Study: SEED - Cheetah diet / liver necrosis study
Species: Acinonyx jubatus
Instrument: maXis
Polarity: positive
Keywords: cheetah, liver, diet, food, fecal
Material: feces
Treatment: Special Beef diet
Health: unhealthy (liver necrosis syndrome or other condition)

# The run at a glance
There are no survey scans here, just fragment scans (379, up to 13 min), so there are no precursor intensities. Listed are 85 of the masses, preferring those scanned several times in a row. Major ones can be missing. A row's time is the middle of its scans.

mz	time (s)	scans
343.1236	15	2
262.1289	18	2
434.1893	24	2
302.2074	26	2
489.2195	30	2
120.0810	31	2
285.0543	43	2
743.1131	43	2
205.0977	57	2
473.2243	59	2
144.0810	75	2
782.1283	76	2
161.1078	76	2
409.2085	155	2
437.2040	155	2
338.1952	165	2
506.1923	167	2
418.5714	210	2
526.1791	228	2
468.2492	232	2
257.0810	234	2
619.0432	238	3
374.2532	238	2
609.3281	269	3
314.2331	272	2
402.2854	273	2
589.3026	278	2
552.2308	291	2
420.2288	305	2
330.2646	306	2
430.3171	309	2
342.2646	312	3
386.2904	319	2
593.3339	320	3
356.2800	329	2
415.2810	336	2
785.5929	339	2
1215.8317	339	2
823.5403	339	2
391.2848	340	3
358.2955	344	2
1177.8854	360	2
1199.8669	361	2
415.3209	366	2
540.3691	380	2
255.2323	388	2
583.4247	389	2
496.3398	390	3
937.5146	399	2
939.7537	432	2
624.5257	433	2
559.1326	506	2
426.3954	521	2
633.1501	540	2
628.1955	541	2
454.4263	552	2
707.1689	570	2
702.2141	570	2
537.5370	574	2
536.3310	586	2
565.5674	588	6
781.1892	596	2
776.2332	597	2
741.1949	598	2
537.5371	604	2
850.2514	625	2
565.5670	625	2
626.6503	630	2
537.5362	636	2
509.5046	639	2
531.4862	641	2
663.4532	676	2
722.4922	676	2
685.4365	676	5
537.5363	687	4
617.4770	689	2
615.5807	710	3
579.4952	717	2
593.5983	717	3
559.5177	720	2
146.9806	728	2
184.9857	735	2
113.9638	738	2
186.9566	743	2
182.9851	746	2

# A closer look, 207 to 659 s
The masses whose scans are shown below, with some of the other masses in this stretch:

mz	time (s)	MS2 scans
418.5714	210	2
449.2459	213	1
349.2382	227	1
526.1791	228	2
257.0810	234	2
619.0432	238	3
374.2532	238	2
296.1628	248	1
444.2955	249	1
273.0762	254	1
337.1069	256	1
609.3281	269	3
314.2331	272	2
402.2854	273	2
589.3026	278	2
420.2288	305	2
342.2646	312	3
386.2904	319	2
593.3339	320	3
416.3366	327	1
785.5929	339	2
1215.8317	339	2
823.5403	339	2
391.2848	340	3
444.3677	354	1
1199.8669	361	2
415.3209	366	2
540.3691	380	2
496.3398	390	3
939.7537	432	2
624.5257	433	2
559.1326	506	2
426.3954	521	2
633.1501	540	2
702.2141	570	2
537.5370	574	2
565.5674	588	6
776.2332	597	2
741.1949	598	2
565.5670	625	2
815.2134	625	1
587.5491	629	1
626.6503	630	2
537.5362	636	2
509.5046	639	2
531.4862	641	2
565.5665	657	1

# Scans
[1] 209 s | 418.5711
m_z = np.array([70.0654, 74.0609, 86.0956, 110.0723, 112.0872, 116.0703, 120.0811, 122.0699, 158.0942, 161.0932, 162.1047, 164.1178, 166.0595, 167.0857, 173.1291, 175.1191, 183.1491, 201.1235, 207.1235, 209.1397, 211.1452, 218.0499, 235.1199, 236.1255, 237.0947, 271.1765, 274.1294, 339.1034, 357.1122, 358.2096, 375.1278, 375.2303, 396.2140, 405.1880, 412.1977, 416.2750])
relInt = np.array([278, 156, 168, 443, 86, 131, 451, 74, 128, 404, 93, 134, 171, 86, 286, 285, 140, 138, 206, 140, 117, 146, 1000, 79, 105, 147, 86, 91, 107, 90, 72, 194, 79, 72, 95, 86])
Fragments with one fitting formula: 173.1291 C8H17N2O2+, 120.0811 C8H10N+, 116.0703 C5H10NO2+, 112.0872 C5H10N3+, 70.0654 C4H8N+. No formula scored well. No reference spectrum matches.

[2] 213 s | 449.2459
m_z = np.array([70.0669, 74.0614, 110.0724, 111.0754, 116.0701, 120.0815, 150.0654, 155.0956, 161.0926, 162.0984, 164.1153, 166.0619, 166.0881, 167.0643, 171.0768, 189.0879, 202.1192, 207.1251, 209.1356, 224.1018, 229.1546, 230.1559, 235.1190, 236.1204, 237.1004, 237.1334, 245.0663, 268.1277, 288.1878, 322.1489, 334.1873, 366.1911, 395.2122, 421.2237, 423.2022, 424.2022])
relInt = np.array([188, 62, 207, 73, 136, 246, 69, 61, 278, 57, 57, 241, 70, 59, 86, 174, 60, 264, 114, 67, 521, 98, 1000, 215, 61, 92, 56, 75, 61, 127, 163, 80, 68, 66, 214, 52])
Likely magnesium adduct ion: MgC17H37N4O8+.

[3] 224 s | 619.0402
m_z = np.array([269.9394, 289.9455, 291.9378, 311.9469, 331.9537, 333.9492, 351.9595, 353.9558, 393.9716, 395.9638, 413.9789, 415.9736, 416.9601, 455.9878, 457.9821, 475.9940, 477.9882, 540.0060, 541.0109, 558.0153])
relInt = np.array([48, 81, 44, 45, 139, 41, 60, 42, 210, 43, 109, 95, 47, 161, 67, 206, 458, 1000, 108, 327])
Reads as inorganic or metal-containing ion.

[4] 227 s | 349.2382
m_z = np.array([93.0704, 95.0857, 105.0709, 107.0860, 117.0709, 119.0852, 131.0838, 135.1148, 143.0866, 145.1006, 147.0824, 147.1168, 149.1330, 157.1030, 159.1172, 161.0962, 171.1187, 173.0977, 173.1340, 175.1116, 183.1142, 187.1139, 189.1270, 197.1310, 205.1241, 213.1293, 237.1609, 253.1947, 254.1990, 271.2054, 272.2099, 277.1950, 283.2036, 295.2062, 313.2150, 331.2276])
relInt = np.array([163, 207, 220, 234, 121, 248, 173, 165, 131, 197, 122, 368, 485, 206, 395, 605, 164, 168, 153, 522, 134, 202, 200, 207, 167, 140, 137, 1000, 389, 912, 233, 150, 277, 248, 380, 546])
Tentatively Alfadolone, CC12CC(=O)C3C(CCC4CC(O)CCC43C)C1CCC2C(=O)CO (C21H32O4, [M+H]+). Likely class: Steroids and steroid derivatives.
Annotated peaks:
331.2276 C21H31O3+ (loss of H2O)
295.2062 C21H27O+ (loss of 3 H2O)
277.1950 C21H25+
271.2054 C19H27O+ (loss of C2H6O3)
253.1947 C19H25+
189.1270 C13H17O+
175.1116 C12H15O+
161.0962 C11H13O+
159.1172 C12H15+
149.1330 C11H17+
147.1168 C11H15+
145.1006 C11H13+
143.0866 C11H11+
119.0852 C9H11+
117.0709 C9H9+
107.0860 C8H11+
105.0709 C8H9+
95.0857 C7H11+
93.0704 C7H9+
Chance of each structure for C21H32O4 [M+H]+:
Alfadolone, CC12CC(=O)C3C(CCC4CC(O)CCC43C)C1CCC2C(=O)CO, p=52%
CC(=O)C1(O)CCC2C3CCC4CC(O)CCC4(C)C3C(=O)CC21C, p=19%
CC12CCC3C(CCC4=CC(=O)CC(O)C43C)C1CCC2C(O)CO, p=5%
CC(=O)C1CCC2C3CCC4CC(O)C(O)CC4(C)C3C(=O)CC12C, p=3%
other, p=21%

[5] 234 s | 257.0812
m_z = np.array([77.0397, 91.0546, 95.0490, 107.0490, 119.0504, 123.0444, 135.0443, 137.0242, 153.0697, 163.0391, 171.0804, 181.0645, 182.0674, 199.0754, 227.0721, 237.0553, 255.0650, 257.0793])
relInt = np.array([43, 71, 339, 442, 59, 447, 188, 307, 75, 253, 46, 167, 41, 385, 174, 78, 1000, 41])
Likely Dihydrodaidzein, O=C1c2ccc(O)cc2OCC1c1ccc(O)cc1 (C15H12O4, [M+H]+). Likely class: Isoflavonoids.
Annotated peaks:
257.0793 C15H13O4+ precursor
199.0754 C13H11O2+ (loss of C2H2O2)
181.0645 C13H9O+ (loss of C2H4O3)
171.0804 C12H11O+ (loss of C3H2O3)
163.0391 C9H7O3+ from *C1COc2cc(O)ccc2C1=O
153.0697 C12H9+
137.0242 C7H5O3+
135.0443 C8H7O2+
123.0444 C7H7O2+
119.0504 C8H7O+
107.0490 C7H7O+
95.0490 C6H7O+ from *c1ccc(O)cc1
91.0546 C7H7+ benzyl/tropylium
77.0397 C6H5+ phenyl
Chance of each structure for C15H12O4 [M+H]+:
Dihydrodaidzein, O=C1c2ccc(O)cc2OCC1c1ccc(O)cc1, p=78%
isoliquiritigenin, O=C(C=Cc1ccc(O)cc1)c1ccc(O)cc1O, p=4%
5-hydroxy-3-(4-hydroxyphenyl)-2,3-dihydrochromen-4-one, O=C1c2c(O)cccc2OCC1c1ccc(O)cc1, p=3%
other, p=15%

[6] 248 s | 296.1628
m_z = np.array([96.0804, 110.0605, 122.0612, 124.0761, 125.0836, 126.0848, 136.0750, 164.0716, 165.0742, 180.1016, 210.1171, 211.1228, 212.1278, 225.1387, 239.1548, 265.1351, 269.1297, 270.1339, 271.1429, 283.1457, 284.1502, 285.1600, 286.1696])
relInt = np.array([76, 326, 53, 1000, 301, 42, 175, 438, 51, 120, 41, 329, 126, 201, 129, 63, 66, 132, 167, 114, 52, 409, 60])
Fragments with one fitting formula: 124.0761 C7H10NO+, 110.0605 C6H8NO+, 96.0804 C6H10N+. No formula scored well. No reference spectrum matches.

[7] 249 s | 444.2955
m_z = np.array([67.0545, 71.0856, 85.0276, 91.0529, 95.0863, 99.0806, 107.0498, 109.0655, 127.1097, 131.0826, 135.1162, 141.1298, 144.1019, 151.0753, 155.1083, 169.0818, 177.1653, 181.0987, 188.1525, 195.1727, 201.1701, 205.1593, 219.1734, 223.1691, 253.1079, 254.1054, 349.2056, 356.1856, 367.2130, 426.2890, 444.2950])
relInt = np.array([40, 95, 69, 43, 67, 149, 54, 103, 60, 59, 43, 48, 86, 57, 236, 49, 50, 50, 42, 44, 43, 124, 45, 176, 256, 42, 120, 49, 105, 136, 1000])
Ion formula probably C23H42NO7+.

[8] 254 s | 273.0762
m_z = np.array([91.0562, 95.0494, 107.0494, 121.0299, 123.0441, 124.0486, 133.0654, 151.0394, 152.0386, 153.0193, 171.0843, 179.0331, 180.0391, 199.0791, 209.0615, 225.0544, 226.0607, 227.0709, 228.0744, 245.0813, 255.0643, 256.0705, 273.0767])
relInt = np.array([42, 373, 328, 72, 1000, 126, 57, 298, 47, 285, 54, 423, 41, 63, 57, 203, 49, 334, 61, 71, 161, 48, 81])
Tentatively BIDD:ER0071, O=C1c2c(O)cc(O)cc2OCC1c1ccc(O)cc1 (C15H12O5, [M+H]+). Likely class: Isoflavonoids.
Annotated peaks:
273.0767 C15H13O5+ precursor
245.0813 C14H13O4+ (loss of CO)
227.0709 C14H11O3+ (loss of CH2O2)
225.0544 C14H9O3+ (loss of CH4O2)
153.0193 C7H5O4+
151.0394 C8H7O3+
133.0654 C9H9O+
123.0441 C7H7O2+
107.0494 C7H7O+
95.0494 C6H7O+
Chance of each structure for C15H12O5 [M+H]+:
BIDD:ER0071, O=C1c2c(O)cc(O)cc2OCC1c1ccc(O)cc1, p=52%
6-Hydroxydihydrodaidzein, O=C1c2cc(O)c(O)cc2OCC1c1ccc(O)cc1, p=18%
8-Hydroxydihydrodaidzein, O=C1c2ccc(O)c(O)c2OCC1c1ccc(O)cc1, p=5%
7,8-dihydroxy-3-(4-hydroxyphenyl)-3,4-dihydrochromen-2-one, O=C1Oc2c(ccc(O)c2O)CC1c1ccc(O)cc1, p=4%
other, p=21%

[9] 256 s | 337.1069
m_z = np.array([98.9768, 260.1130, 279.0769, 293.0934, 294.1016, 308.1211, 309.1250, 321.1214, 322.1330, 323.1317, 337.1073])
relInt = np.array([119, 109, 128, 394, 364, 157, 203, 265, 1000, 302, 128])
Reads as metal adduct ion.

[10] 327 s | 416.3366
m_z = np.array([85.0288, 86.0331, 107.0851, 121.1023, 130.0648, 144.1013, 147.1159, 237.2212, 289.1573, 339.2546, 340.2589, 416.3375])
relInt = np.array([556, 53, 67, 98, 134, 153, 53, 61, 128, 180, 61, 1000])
acylcarnitine; CAR 16:0;O; C23H45NO5; [M+H]+. The places of the oxygens and of any double bond are not determined.
Annotated peaks:
416.3375 C23H46NO5+ precursor
339.2546 C20H35O4+
237.2212 C16H29O+
144.1013 C7H14NO2+
130.0648 C9H8N+
121.1023 C9H13+
107.0851 C8H11+
85.0288 C4H5O2+

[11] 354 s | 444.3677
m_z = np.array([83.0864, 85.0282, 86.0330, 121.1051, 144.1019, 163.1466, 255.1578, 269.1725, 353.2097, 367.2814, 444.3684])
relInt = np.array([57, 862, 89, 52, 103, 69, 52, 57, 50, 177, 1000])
Lipid: CAR 18:0;O (C25H49NO5, [M+H]+).
Annotated peaks:
444.3684 C25H50NO5+ precursor
144.1019 C7H14NO2+
85.0282 C4H5O2+
83.0864 C6H11+

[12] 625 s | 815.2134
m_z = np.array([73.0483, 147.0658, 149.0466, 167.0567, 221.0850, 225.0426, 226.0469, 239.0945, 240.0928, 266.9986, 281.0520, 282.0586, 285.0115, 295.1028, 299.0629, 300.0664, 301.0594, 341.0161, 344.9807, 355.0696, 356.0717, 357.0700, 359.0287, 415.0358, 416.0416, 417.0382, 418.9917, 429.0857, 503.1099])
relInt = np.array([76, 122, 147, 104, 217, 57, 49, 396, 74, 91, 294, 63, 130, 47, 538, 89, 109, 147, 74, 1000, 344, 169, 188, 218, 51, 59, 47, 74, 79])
Fragments with one fitting formula: 167.0567 C6H7N4O2+, 147.0658 C6H11O4+. No formula scored well. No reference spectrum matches.

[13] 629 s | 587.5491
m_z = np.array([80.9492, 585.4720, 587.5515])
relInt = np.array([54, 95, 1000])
Reads as inorganic or metal-containing ion. A better scan would help confirm this.

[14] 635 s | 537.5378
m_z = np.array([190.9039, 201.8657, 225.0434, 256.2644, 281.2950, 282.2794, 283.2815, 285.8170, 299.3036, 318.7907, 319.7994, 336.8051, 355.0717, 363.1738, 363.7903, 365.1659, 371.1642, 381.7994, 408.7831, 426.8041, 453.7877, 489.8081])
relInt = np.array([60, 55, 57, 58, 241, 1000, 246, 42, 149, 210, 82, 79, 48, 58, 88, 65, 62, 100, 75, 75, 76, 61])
[M+H]+ of C34H68N2O2; a weak lead is N-[2-(hexadecanoylamino)ethyl]hexadecanamide, CCCCCCCCCCCCCCCC(=O)NCCNC(=O)CCCCCCCCCCCCCCC or something close to it. Likely class: Fatty Acyls.
Annotated peaks:
282.2794 C18H36NO+
281.2950 C18H37N2+
256.2644 C16H34NO+

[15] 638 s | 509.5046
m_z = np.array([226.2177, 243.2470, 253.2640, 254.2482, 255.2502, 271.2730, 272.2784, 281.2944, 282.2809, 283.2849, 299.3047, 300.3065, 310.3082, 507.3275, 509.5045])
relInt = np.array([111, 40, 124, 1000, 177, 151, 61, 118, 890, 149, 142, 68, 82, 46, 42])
[M+H]+ of C32H64N2O2; probably N-[2-(tetradecanoylamino)ethyl]hexadecanamide, CCCCCCCCCCCCCCCC(=O)NCCNC(=O)CCCCCCCCCCCCC or a near isomer. Likely class: Fatty Acyls. A better scan would help confirm this.
Annotated peaks:
509.5045 C32H65N2O2+ precursor
282.2809 C18H36NO+
254.2482 C16H32NO+
253.2640 C16H33N2+
226.2177 C14H28NO+

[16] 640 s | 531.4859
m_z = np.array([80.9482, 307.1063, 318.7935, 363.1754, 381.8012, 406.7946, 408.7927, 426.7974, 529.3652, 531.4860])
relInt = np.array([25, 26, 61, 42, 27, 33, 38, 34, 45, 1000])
Elutes with scan 15, and the two masses fit one molecule, C32H64N2O2, as [M+H]+ there and [M+Na]+ here. The ion is then C32H64N2NaO2+.

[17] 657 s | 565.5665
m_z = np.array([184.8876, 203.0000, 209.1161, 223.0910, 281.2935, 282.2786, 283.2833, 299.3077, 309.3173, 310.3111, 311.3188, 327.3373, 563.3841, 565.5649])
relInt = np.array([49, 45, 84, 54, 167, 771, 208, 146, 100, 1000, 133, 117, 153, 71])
[M+H]+ of C36H72N2O2; probably N-[2-(hexadecanoylamino)ethyl]octadecanamide, CCCCCCCCCCCCCCCCCC(=O)NCCNC(=O)CCCCCCCCCCCCCCC or a near isomer.

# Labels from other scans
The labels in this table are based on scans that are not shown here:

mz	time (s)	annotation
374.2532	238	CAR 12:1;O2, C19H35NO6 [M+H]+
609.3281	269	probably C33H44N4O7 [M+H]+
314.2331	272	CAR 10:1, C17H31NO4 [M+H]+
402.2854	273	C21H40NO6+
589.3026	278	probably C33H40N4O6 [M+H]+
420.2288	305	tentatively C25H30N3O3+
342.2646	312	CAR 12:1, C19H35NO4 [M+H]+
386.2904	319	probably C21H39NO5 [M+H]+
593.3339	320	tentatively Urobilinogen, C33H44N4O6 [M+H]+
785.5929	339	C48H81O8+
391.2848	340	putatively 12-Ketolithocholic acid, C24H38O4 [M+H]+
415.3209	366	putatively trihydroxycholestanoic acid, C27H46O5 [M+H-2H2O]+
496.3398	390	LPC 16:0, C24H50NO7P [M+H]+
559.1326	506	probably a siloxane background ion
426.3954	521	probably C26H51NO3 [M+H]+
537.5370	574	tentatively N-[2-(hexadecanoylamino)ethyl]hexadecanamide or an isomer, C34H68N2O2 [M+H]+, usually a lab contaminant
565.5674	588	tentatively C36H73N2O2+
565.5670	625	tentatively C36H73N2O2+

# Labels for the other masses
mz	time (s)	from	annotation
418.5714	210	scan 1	unassigned
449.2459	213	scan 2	probably a magnesium adduct ion
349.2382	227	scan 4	tentatively Alfadolone, C21H32O4 [M+H]+
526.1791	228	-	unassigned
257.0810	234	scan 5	likely Dihydrodaidzein, C15H12O4 [M+H]+
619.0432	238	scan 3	probably an inorganic or metal-containing ion
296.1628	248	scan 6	unassigned
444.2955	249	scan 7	tentatively C23H42NO7+
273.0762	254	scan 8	tentatively BIDD:ER0071, C15H12O5 [M+H]+
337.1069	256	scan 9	probably a metal adduct ion
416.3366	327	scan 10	CAR 16:0;O, C23H45NO5 [M+H]+
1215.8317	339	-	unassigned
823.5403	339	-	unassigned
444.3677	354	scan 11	CAR 18:0;O, C25H49NO5 [M+H]+
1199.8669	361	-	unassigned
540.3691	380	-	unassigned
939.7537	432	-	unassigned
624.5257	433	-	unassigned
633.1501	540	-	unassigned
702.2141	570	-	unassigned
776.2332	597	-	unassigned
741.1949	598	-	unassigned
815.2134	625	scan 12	unassigned
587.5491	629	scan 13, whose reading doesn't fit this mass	unassigned
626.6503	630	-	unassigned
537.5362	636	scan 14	tentatively N-[2-(hexadecanoylamino)ethyl]hexadecanamide or an isomer, C34H68N2O2 [M+H]+, usually a lab contaminant
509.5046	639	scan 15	likely N-[2-(tetradecanoylamino)ethyl]hexadecanamide or an isomer, C32H64N2O2 [M+H]+, usually a lab contaminant
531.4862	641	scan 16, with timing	probably [M+Na]+ of the molecule that gives 509.5046 (C32H64N2O2), usually a lab contaminant
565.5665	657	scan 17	likely N-[2-(hexadecanoylamino)ethyl]octadecanamide or an isomer, C36H72N2O2 [M+H]+, usually a lab contaminant

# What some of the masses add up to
- At 639 s, 2 masses probably come from one molecule, likely N-[2-(tetradecanoylamino)ethyl]hexadecanamide or an isomer (C32H64N2O2), usually a lab contaminant: 509.5046 [M+H]+ and 531.4862 [M+Na]+.